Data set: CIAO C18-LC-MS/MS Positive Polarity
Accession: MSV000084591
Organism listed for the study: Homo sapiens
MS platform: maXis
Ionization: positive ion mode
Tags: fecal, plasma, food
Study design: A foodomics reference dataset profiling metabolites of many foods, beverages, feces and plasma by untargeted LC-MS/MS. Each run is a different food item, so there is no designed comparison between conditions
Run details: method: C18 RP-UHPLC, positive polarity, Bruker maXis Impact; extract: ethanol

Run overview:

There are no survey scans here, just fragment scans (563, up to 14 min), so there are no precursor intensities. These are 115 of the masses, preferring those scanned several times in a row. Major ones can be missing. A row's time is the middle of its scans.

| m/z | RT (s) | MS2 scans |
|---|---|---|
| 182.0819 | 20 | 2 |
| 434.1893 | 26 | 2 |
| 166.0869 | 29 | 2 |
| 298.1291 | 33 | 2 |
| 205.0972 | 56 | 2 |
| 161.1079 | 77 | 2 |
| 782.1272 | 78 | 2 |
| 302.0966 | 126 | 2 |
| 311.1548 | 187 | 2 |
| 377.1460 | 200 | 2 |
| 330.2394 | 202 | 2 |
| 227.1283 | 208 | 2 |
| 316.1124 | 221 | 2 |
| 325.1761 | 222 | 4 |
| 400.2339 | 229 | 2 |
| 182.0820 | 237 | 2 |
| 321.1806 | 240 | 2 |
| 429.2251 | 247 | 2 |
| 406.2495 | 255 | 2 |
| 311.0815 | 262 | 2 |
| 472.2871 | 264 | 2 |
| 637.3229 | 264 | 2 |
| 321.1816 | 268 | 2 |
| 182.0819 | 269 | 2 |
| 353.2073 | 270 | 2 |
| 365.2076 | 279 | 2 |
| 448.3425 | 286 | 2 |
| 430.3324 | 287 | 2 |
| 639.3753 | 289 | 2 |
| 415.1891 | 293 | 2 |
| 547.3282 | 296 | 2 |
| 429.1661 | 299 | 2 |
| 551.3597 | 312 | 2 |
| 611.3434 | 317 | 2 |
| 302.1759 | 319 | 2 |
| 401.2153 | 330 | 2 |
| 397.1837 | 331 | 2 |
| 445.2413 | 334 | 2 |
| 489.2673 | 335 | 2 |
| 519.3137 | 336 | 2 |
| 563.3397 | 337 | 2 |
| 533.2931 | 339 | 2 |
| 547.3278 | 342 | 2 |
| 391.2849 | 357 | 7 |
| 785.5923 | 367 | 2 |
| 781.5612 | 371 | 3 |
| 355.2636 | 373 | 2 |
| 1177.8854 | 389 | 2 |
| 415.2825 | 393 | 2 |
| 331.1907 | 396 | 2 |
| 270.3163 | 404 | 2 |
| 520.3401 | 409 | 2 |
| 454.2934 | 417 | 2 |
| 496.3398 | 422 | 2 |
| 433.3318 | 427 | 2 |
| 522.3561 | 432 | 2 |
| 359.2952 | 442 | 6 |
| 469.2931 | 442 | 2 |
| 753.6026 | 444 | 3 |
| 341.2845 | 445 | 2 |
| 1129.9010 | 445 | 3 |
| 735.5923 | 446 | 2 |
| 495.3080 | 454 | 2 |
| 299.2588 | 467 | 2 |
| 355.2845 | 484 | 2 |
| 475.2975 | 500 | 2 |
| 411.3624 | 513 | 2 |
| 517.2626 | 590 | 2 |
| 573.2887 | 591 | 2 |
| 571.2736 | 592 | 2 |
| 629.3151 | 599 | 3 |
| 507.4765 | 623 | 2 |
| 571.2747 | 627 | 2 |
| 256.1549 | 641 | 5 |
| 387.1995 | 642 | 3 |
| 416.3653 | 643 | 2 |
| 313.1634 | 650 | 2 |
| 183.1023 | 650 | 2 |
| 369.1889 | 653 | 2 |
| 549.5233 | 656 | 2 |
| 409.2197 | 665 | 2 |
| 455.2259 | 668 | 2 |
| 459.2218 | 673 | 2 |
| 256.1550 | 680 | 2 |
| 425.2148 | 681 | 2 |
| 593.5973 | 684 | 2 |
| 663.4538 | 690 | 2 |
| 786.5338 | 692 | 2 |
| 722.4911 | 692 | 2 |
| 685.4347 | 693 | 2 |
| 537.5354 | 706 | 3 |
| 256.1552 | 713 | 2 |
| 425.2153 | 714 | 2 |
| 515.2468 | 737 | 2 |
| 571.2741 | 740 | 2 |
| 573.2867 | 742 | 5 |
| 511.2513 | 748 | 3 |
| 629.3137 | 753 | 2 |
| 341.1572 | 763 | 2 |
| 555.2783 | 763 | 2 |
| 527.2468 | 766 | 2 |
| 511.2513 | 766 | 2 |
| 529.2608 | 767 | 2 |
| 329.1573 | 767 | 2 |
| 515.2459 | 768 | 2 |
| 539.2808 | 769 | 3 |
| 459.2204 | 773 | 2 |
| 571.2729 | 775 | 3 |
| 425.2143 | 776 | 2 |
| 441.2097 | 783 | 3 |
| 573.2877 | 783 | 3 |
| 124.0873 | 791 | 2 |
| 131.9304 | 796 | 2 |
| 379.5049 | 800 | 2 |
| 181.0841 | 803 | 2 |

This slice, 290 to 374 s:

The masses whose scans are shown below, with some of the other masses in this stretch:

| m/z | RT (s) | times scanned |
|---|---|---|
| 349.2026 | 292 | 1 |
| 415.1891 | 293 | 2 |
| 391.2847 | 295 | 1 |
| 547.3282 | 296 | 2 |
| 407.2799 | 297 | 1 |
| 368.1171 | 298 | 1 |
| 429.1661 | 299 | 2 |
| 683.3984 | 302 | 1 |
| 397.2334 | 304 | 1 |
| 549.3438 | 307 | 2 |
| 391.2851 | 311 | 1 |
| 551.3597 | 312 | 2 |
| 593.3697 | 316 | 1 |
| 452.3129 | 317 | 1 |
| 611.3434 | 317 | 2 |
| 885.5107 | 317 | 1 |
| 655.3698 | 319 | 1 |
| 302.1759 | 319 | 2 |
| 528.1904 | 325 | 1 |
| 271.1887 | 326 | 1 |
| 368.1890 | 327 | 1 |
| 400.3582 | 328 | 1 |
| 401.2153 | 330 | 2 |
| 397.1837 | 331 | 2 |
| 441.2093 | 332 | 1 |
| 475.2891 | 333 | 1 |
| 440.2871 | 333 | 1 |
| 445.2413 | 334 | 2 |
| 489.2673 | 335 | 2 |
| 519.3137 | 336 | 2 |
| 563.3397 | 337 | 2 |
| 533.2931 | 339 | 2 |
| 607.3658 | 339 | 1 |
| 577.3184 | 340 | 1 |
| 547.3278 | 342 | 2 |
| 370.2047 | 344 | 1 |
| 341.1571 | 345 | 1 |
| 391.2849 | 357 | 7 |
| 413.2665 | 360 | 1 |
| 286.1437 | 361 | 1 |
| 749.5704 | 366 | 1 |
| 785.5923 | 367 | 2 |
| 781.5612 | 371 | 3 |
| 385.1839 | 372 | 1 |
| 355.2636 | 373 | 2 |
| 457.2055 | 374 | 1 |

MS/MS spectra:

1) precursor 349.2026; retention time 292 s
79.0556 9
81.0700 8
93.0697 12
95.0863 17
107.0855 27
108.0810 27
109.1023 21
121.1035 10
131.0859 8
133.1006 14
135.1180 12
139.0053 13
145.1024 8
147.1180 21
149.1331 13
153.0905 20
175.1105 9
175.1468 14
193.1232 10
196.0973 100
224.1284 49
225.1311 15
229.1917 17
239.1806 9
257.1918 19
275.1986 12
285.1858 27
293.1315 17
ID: Precursor loses CH2O2 + H2O to 285.1858. Small ions: 149.1331 C11H17+, 147.1180 C11H15+, 145.1024 C11H13+, 135.1180 C10H15+, 109.1023 C8H13+, 95.0863 C7H11+, 79.0556 C6H7+. No formula scored well. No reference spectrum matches.

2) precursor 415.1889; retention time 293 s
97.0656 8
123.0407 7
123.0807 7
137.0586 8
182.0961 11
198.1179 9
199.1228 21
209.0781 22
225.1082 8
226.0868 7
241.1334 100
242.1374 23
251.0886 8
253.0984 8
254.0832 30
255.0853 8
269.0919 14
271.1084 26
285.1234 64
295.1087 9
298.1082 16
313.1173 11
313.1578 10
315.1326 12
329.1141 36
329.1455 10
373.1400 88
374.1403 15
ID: Precursor loses C3H6 to 373.1400. Candidate ion formulas, none certain: C22H27N2O6+ 0.11. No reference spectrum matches.

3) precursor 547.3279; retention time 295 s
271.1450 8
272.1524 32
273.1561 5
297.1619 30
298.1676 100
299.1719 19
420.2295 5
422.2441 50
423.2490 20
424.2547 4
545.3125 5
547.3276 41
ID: Ion formula probably C32H43N4O4+. This scan alone may not settle the call.
Peak assignments:
  m/z 271.1450 C16H19N2O2+
  m/z 297.1619 C18H21N2O2+
  m/z 420.2295 C25H30N3O3+
  m/z 422.2441 C25H32N3O3+
  m/z 547.3276 precursor

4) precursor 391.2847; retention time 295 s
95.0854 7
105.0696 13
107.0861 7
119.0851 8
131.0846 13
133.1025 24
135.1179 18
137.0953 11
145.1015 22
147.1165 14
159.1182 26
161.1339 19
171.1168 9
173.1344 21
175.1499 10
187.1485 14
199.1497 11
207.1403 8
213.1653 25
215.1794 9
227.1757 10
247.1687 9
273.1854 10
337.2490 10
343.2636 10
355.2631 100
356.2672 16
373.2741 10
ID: The ion is C24H39O4+. Likely class: Steroids and steroid derivatives.
Peak assignments:
  m/z 95.0854 C7H11+
  m/z 105.0696 C8H9+
  m/z 107.0861 C8H11+
  m/z 119.0851 C9H11+
  m/z 131.0846 C10H11+
  m/z 133.1025 C10H13+
  m/z 135.1179 C10H15+
  m/z 137.0953 C9H13O+
  m/z 145.1015 C11H13+
  m/z 147.1165 C11H15+
  m/z 159.1182 C12H15+
  m/z 161.1339 C12H17+
  m/z 171.1168 C13H15+
  m/z 173.1344 C13H17+
  m/z 175.1499 C13H19+
  m/z 187.1485 C14H19+
  m/z 199.1497 C15H19+
  m/z 207.1403 C13H19O2+
  m/z 213.1653 C16H21+
  m/z 215.1794 C16H23+
  m/z 247.1687 C16H23O2+
  m/z 273.1854 C18H25O2+
  m/z 343.2636 C23H35O2+ loss of CH4O2
  m/z 355.2631 C24H35O2+ loss of 2 H2O
  m/z 373.2741 C24H37O3+ loss of H2O

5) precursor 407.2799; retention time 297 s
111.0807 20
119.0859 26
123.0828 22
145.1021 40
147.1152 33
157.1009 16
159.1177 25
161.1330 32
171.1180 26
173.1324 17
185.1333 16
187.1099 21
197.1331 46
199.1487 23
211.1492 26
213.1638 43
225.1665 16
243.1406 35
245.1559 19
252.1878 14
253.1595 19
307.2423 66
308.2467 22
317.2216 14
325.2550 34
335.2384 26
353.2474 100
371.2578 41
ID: Formula C24H38O5, ion [M+H]+. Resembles 3-alpha-7-beta-12-keto (CC(CCC(=O)O)C1CCC2C3C(O)CC4CC(O)CCC4(C)C3CC(=O)C12C) but not peak for peak; possibly an isomer.
Peak assignments:
  m/z 119.0859 C9H11+
  m/z 145.1021 C11H13+
  m/z 157.1009 C12H13+
  m/z 159.1177 C12H15+
  m/z 161.1330 C12H17+
  m/z 171.1180 C13H15+
  m/z 173.1324 C13H17+
  m/z 185.1333 C14H17+
  m/z 197.1331 C15H17+
  m/z 199.1487 C15H19+
  m/z 211.1492 C16H19+
  m/z 213.1638 C16H21+
  m/z 245.1559 C16H21O2+
  m/z 307.2423 C23H31+
  m/z 325.2550 C23H33O+
  m/z 335.2384 C24H31O+
  m/z 353.2474 C24H33O2+ loss of 3 H2O
  m/z 371.2578 C24H35O3+ loss of 2 H2O

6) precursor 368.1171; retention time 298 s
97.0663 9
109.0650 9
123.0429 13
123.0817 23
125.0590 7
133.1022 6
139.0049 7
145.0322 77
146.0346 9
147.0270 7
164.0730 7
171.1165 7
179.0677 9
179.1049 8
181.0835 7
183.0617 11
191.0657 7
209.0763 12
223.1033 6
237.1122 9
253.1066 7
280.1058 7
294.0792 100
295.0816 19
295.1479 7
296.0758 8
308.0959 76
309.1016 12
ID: Precursor loses C2H4O2 to 308.0959. Small ions: 133.1022 C10H13+, 97.0663 C6H9O+. No formula scored well. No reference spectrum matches.

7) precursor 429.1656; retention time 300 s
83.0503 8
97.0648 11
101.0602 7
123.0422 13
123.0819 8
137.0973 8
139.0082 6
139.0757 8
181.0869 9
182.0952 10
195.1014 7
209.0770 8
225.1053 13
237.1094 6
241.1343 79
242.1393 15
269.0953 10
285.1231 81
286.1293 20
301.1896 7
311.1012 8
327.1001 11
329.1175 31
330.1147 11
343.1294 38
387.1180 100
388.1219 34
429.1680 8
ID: Precursor loses C3H6 to 387.1180. Candidate ion formulas, none certain: C22H25N2O7+ 0.26. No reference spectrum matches.

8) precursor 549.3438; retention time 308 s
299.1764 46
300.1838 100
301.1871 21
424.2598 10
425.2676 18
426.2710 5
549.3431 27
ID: Likely formula C32H44N4O4 ([M+H]+, ion C32H45N4O4+). Likely class: Tetrapyrroles and derivatives. This scan alone may not settle the call.
Peak assignments:
  m/z 299.1764 C18H23N2O2+
  m/z 424.2598 C25H34N3O3+
  m/z 425.2676 C27H37O4+
  m/z 549.3431 precursor

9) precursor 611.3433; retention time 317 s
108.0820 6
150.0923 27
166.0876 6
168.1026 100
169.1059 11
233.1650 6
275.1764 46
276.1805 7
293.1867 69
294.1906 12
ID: Ion formula probably C33H47N4O7+. Likely class: Tetrapyrroles and derivatives.
Peak assignments:
  m/z 108.0820 C7H10N+
  m/z 150.0923 C9H12NO+
  m/z 166.0876 C9H12NO2+
  m/z 168.1026 C9H14NO2+
  m/z 233.1650 C14H21N2O+
  m/z 275.1764 C16H23N2O2+
  m/z 293.1867 C16H25N2O3+

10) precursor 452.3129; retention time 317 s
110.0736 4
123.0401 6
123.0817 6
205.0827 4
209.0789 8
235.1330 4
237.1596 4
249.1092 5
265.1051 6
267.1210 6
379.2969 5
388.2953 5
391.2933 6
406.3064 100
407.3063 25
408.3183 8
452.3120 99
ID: Likely formula C24H41N3O5 ([M+H]+, ion C24H42N3O5+). This scan alone may not settle the call.
Peak assignments:
  m/z 205.0827 C7H13N2O5+
  m/z 235.1330 C14H19O3+
  m/z 237.1596 C13H21N2O2+
  m/z 379.2969 C22H39N2O3+ loss of C2H3NO2
  m/z 388.2953 C23H38N3O2+ loss of CH2O2 + H2O
  m/z 391.2933 C23H39N2O3+ loss of CH3NO2
  m/z 406.3064 C23H40N3O3+ loss of CH2O2
  m/z 452.3120 precursor
Candidates for C24H41N3O5 [M+H]+, with the chance of each:
  O=C(O)CCCCCCCCCCCCCCCCC(=O)NC(Cc1cnc[nH]1)C(=O)O (in silico) (0.13)
  not listed (0.87)

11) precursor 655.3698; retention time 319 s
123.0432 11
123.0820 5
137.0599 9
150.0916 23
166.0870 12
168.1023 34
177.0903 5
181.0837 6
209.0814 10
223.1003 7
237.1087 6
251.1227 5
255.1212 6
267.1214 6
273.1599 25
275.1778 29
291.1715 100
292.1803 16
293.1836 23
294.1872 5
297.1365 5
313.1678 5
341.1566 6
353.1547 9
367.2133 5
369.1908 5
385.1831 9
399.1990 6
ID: Likely formula C35H50N4O8 ([M+H]+, ion C35H51N4O8+). This scan alone may not settle the call.
Peak assignments:
  m/z 150.0916 C9H12NO+
  m/z 166.0870 C9H12NO2+
  m/z 168.1023 C9H14NO2+
  m/z 251.1227 C9H19N2O6+
  m/z 273.1599 C16H21N2O2+
  m/z 291.1715 C16H23N2O3+
  m/z 292.1803 C19H22N3+
  m/z 293.1836 C11H25N4O5+
  m/z 341.1566 C24H21O2+
  m/z 353.1547 C25H21O2+
  m/z 399.1990 C20H31O8+

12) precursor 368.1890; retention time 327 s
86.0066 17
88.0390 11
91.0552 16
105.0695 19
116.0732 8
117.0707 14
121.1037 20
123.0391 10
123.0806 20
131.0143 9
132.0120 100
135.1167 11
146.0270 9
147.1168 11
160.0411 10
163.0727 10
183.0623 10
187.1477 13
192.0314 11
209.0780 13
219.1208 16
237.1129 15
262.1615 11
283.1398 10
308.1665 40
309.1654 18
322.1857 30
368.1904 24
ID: Ion formula probably C19H30NO4S+.
Peak assignments:
  m/z 86.0066 C3H4NS+
  m/z 88.0390 C3H6NO2+
  m/z 91.0552 C7H7+
  m/z 105.0695 C8H9+
  m/z 117.0707 C9H9+
  m/z 132.0120 C4H6NO2S+
  m/z 135.1167 C10H15+
  m/z 146.0270 C5H8NO2S+
  m/z 147.1168 C11H15+
  m/z 160.0411 C9H6NO2+
  m/z 187.1477 C14H19+
  m/z 219.1208 C14H19S+
  m/z 308.1665 C17H26NO2S+ loss of C2H4O2
  m/z 322.1857 C18H28NO2S+ loss of CH2O2
  m/z 368.1904 precursor

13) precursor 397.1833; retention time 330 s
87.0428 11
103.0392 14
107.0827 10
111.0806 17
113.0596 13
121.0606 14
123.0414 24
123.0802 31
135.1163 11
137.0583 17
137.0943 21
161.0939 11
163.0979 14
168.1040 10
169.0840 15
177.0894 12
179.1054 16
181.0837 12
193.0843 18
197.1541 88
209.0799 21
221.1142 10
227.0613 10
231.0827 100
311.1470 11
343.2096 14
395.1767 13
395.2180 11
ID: Small ions: 103.0392 C4H7O3+. No formula scored well. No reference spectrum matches.

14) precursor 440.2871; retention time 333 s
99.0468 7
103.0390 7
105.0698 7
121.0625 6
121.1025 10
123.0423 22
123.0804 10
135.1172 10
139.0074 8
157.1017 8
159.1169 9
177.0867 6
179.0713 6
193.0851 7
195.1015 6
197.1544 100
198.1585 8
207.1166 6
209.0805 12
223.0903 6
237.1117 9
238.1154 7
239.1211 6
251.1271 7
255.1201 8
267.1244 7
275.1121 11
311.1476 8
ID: Small ions: 157.1017 C12H13+, 103.0390 C4H7O3+. No formula scored well. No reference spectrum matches.

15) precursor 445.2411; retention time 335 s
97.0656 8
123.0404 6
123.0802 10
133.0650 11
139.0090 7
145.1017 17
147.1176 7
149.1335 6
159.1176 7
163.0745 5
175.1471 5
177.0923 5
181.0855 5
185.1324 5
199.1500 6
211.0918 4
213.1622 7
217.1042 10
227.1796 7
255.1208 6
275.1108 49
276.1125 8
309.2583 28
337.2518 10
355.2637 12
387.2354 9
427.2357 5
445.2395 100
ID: Small ions: 159.1176 C12H15+, 149.1335 C11H17+, 147.1176 C11H15+. No formula scored well. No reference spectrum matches.

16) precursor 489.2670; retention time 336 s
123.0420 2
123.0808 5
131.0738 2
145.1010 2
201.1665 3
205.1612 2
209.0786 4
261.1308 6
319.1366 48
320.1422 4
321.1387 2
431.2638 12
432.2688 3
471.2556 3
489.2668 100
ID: Likely formula C22H42O10 ([M+Na]+, ion C22H42NaO10+).
Peak assignments:
  m/z 145.1010 C11H13+
  m/z 201.1665 C15H21+
  m/z 205.1612 C14H21O+
  m/z 319.1366 C12H24NaO8+
  m/z 471.2556 C22H40NaO9+ loss of H2O
  m/z 489.2668 precursor

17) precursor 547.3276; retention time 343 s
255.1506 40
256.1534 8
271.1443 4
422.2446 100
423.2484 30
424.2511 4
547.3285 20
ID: Likely formula C32H42N4O4 ([M+H]+, ion C32H43N4O4+). Likely class: Tetrapyrroles and derivatives.
Peak assignments:
  m/z 255.1506 C16H19N2O+
  m/z 271.1443 C16H19N2O2+
  m/z 422.2446 C25H32N3O3+
  m/z 547.3285 precursor

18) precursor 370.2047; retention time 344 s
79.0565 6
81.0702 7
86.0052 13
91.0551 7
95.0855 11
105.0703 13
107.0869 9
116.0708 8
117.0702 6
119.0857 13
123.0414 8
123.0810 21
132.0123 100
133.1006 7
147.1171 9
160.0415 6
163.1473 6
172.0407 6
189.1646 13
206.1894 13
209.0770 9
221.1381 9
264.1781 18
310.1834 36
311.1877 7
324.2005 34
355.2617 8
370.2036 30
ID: Likely formula C19H31NO4S ([M+H]+, ion C19H32NO4S+). Likely class: Carboxylic acids and derivatives.
Peak assignments:
  m/z 81.0702 C6H9+
  m/z 86.0052 C3H4NS+
  m/z 91.0551 C7H7+
  m/z 95.0855 C7H11+
  m/z 105.0703 C8H9+
  m/z 107.0869 C8H11+
  m/z 116.0708 C5H10NO2+
  m/z 117.0702 C9H9+
  m/z 119.0857 C9H11+
  m/z 132.0123 C4H6NO2S+
  m/z 133.1006 C10H13+
  m/z 147.1171 C11H15+
  m/z 163.1473 C12H19+
  m/z 172.0407 C10H6NO2+
  m/z 189.1646 C14H21+
  m/z 206.1894 C14H24N+
  m/z 310.1834 C17H28NO2S+ loss of C2H4O2
  m/z 324.2005 C18H30NO2S+ loss of CH2O2
  m/z 370.2036 precursor

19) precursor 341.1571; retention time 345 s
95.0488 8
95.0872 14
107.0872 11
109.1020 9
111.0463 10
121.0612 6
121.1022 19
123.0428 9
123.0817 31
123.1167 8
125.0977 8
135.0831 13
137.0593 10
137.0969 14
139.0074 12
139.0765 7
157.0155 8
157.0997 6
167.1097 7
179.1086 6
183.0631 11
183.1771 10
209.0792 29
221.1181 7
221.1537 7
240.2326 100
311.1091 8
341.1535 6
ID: Ion formula probably C15H26NaO7+. This spectrum alone may not be enough to confirm it. Some main peaks are unassigned, so the spectrum may be mixed.

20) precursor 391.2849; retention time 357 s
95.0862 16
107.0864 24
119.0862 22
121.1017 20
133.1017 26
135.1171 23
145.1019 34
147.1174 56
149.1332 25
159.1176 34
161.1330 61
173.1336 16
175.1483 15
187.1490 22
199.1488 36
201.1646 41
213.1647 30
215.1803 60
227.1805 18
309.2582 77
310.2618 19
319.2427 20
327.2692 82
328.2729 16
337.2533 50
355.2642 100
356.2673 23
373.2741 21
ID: [M+H]+ of 12-Ketolithocholic acid (C24H38O4); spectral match. CC(CCC(=O)O)C1CCC2C3CCC4CC(O)CCC4(C)C3CC(=O)C12C. Class: Lipids and lipid-like molecules > Steroids and steroid derivatives.
Peak assignments:
  m/z 95.0862 C7H11+
  m/z 107.0864 C8H11+
  m/z 119.0862 C9H11+
  m/z 133.1017 C10H13+
  m/z 135.1171 C10H15+
  m/z 145.1019 C11H13+
  m/z 147.1174 C11H15+
  m/z 149.1332 C11H17+
  m/z 159.1176 C12H15+
  m/z 161.1330 C12H17+
  m/z 173.1336 C13H17+
  m/z 175.1483 C13H19+
  m/z 187.1490 C14H19+
  m/z 199.1488 C15H19+
  m/z 201.1646 C15H21+
  m/z 213.1647 C16H21+
  m/z 215.1803 C16H23+
  m/z 227.1805 C17H23+
  m/z 309.2582 C23H33+
  m/z 319.2427 C24H31+
  m/z 327.2692 C23H35O+ loss of CH2O2 + H2O
  m/z 337.2533 C24H33O+ loss of 3 H2O
  m/z 355.2642 C24H35O2+ loss of 2 H2O
  m/z 373.2741 C24H37O3+ loss of H2O

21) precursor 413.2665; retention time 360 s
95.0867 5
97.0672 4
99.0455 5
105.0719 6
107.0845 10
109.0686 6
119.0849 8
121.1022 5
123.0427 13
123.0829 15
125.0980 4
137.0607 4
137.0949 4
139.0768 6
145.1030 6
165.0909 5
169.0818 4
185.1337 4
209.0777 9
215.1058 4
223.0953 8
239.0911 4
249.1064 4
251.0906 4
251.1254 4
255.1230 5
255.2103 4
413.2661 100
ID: Elutes with scan 20, and the two masses fit one molecule, C24H38O4, as [M+H]+ there and [M+Na]+ here. So this ion is probably C24H38NaO4+.
Peak assignments:
  m/z 95.0867 C7H11+
  m/z 99.0455 C5H7O2+
  m/z 125.0980 C8H13O+
  m/z 137.0949 C7H14NaO+
  m/z 139.0768 C8H11O2+
  m/z 145.1030 C11H13+
  m/z 165.0909 C10H13O2+
  m/z 185.1337 C14H17+
  m/z 251.1254 C12H20NaO4+
  m/z 413.2661 precursor

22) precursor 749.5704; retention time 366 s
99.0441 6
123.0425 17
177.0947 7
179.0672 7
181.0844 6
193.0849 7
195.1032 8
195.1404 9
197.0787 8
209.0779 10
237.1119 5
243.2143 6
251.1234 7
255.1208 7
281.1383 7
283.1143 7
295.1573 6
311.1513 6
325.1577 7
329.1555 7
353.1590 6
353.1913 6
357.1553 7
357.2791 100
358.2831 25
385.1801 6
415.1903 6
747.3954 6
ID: Ion formula probably C48H77O6+.
Peak assignments:
  m/z 99.0441 C5H7O2+
  m/z 193.0849 C11H13O3+
  m/z 195.1032 C11H15O3+
  m/z 195.1404 C12H19O2+
  m/z 281.1383 C15H21O5+
  m/z 283.1143 C21H15O+
  m/z 295.1573 C16H23O5+
  m/z 311.1513 C16H23O6+
  m/z 325.1577 C24H21O+
  m/z 329.1555 C23H21O2+
  m/z 353.1913 C26H25O+
  m/z 357.2791 C24H37O2+
  m/z 385.1801 C26H25O3+

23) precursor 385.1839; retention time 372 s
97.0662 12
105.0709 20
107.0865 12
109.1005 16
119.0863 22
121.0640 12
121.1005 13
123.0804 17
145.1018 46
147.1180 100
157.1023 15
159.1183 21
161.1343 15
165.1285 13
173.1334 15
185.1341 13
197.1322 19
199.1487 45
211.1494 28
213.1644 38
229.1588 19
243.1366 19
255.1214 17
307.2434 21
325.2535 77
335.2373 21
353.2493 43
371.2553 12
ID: Small ions: 173.1334 C13H17+, 159.1183 C12H15+, 157.1023 C12H13+, 147.1180 C11H15+, 145.1018 C11H13+, 119.0863 C9H11+, 107.0865 C8H11+, 105.0709 C8H9+, 97.0662 C6H9O+. No formula scored well. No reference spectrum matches.

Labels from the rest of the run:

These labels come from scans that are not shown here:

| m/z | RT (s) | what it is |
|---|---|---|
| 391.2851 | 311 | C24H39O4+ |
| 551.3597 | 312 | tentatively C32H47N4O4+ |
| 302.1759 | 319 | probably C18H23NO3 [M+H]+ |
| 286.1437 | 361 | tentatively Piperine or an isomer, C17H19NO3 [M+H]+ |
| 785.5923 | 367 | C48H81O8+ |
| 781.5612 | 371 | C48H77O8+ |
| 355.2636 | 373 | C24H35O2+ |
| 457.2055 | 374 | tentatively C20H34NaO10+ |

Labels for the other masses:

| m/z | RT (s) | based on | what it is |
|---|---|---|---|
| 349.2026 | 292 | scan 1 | not assigned |
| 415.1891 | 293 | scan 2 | not assigned |
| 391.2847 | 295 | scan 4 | C24H39O4+ |
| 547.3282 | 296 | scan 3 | tentatively C32H43N4O4+ |
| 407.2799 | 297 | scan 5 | tentatively 3-alpha-7-beta-12-keto or an isomer, C24H38O5 [M+H]+ |
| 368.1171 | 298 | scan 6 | not assigned |
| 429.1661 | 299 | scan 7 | not assigned |
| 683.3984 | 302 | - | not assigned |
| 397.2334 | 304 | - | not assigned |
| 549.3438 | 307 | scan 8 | probably C32H44N4O4 [M+H]+ |
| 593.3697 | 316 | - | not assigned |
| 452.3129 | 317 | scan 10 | probably C24H41N3O5 [M+H]+ |
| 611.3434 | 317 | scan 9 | tentatively C33H47N4O7+ |
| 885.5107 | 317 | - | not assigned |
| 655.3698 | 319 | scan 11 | probably C35H50N4O8 [M+H]+ |
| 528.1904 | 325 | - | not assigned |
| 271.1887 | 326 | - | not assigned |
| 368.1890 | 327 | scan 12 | tentatively C19H30NO4S+ |
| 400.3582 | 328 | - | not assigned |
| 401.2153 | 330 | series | probably an ethoxylated polymer, in a series with steps of C2H4O |
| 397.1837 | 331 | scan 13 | not assigned |
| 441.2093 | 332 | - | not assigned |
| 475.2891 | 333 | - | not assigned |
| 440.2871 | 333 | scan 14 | not assigned |
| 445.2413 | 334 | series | probably an ethoxylated polymer, in a series with steps of C2H4O |
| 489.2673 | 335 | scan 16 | probably C22H42O10 [M+Na]+, in a PEG-type series, so probably a contaminant |
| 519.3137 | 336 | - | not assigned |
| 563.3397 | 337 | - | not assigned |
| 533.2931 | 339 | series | probably an ethoxylated polymer, in a series with steps of C2H4O |
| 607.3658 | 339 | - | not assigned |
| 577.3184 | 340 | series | probably an ethoxylated polymer, in a series with steps of C2H4O |
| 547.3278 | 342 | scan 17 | probably C32H42N4O4 [M+H]+ |
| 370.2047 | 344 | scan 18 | probably C19H31NO4S [M+H]+ |
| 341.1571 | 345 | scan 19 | tentatively C15H26NaO7+ (the spectrum may be mixed) |
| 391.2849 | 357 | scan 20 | putatively 12-Ketolithocholic acid, C24H38O4 [M+H]+ |
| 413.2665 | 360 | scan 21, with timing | probably [M+Na]+ of the molecule that gives 391.2849 (putatively 12-Ketolithocholic acid) |
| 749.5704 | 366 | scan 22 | tentatively C48H77O6+ |
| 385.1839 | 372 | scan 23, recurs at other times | not assigned (perhaps background, or a peak's tail) |

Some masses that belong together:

- At 357 s, 2 masses probably come from one molecule, putatively 12-Ketolithocholic acid (C24H38O4): 391.2849 [M+H]+ and 413.2665 [M+Na]+.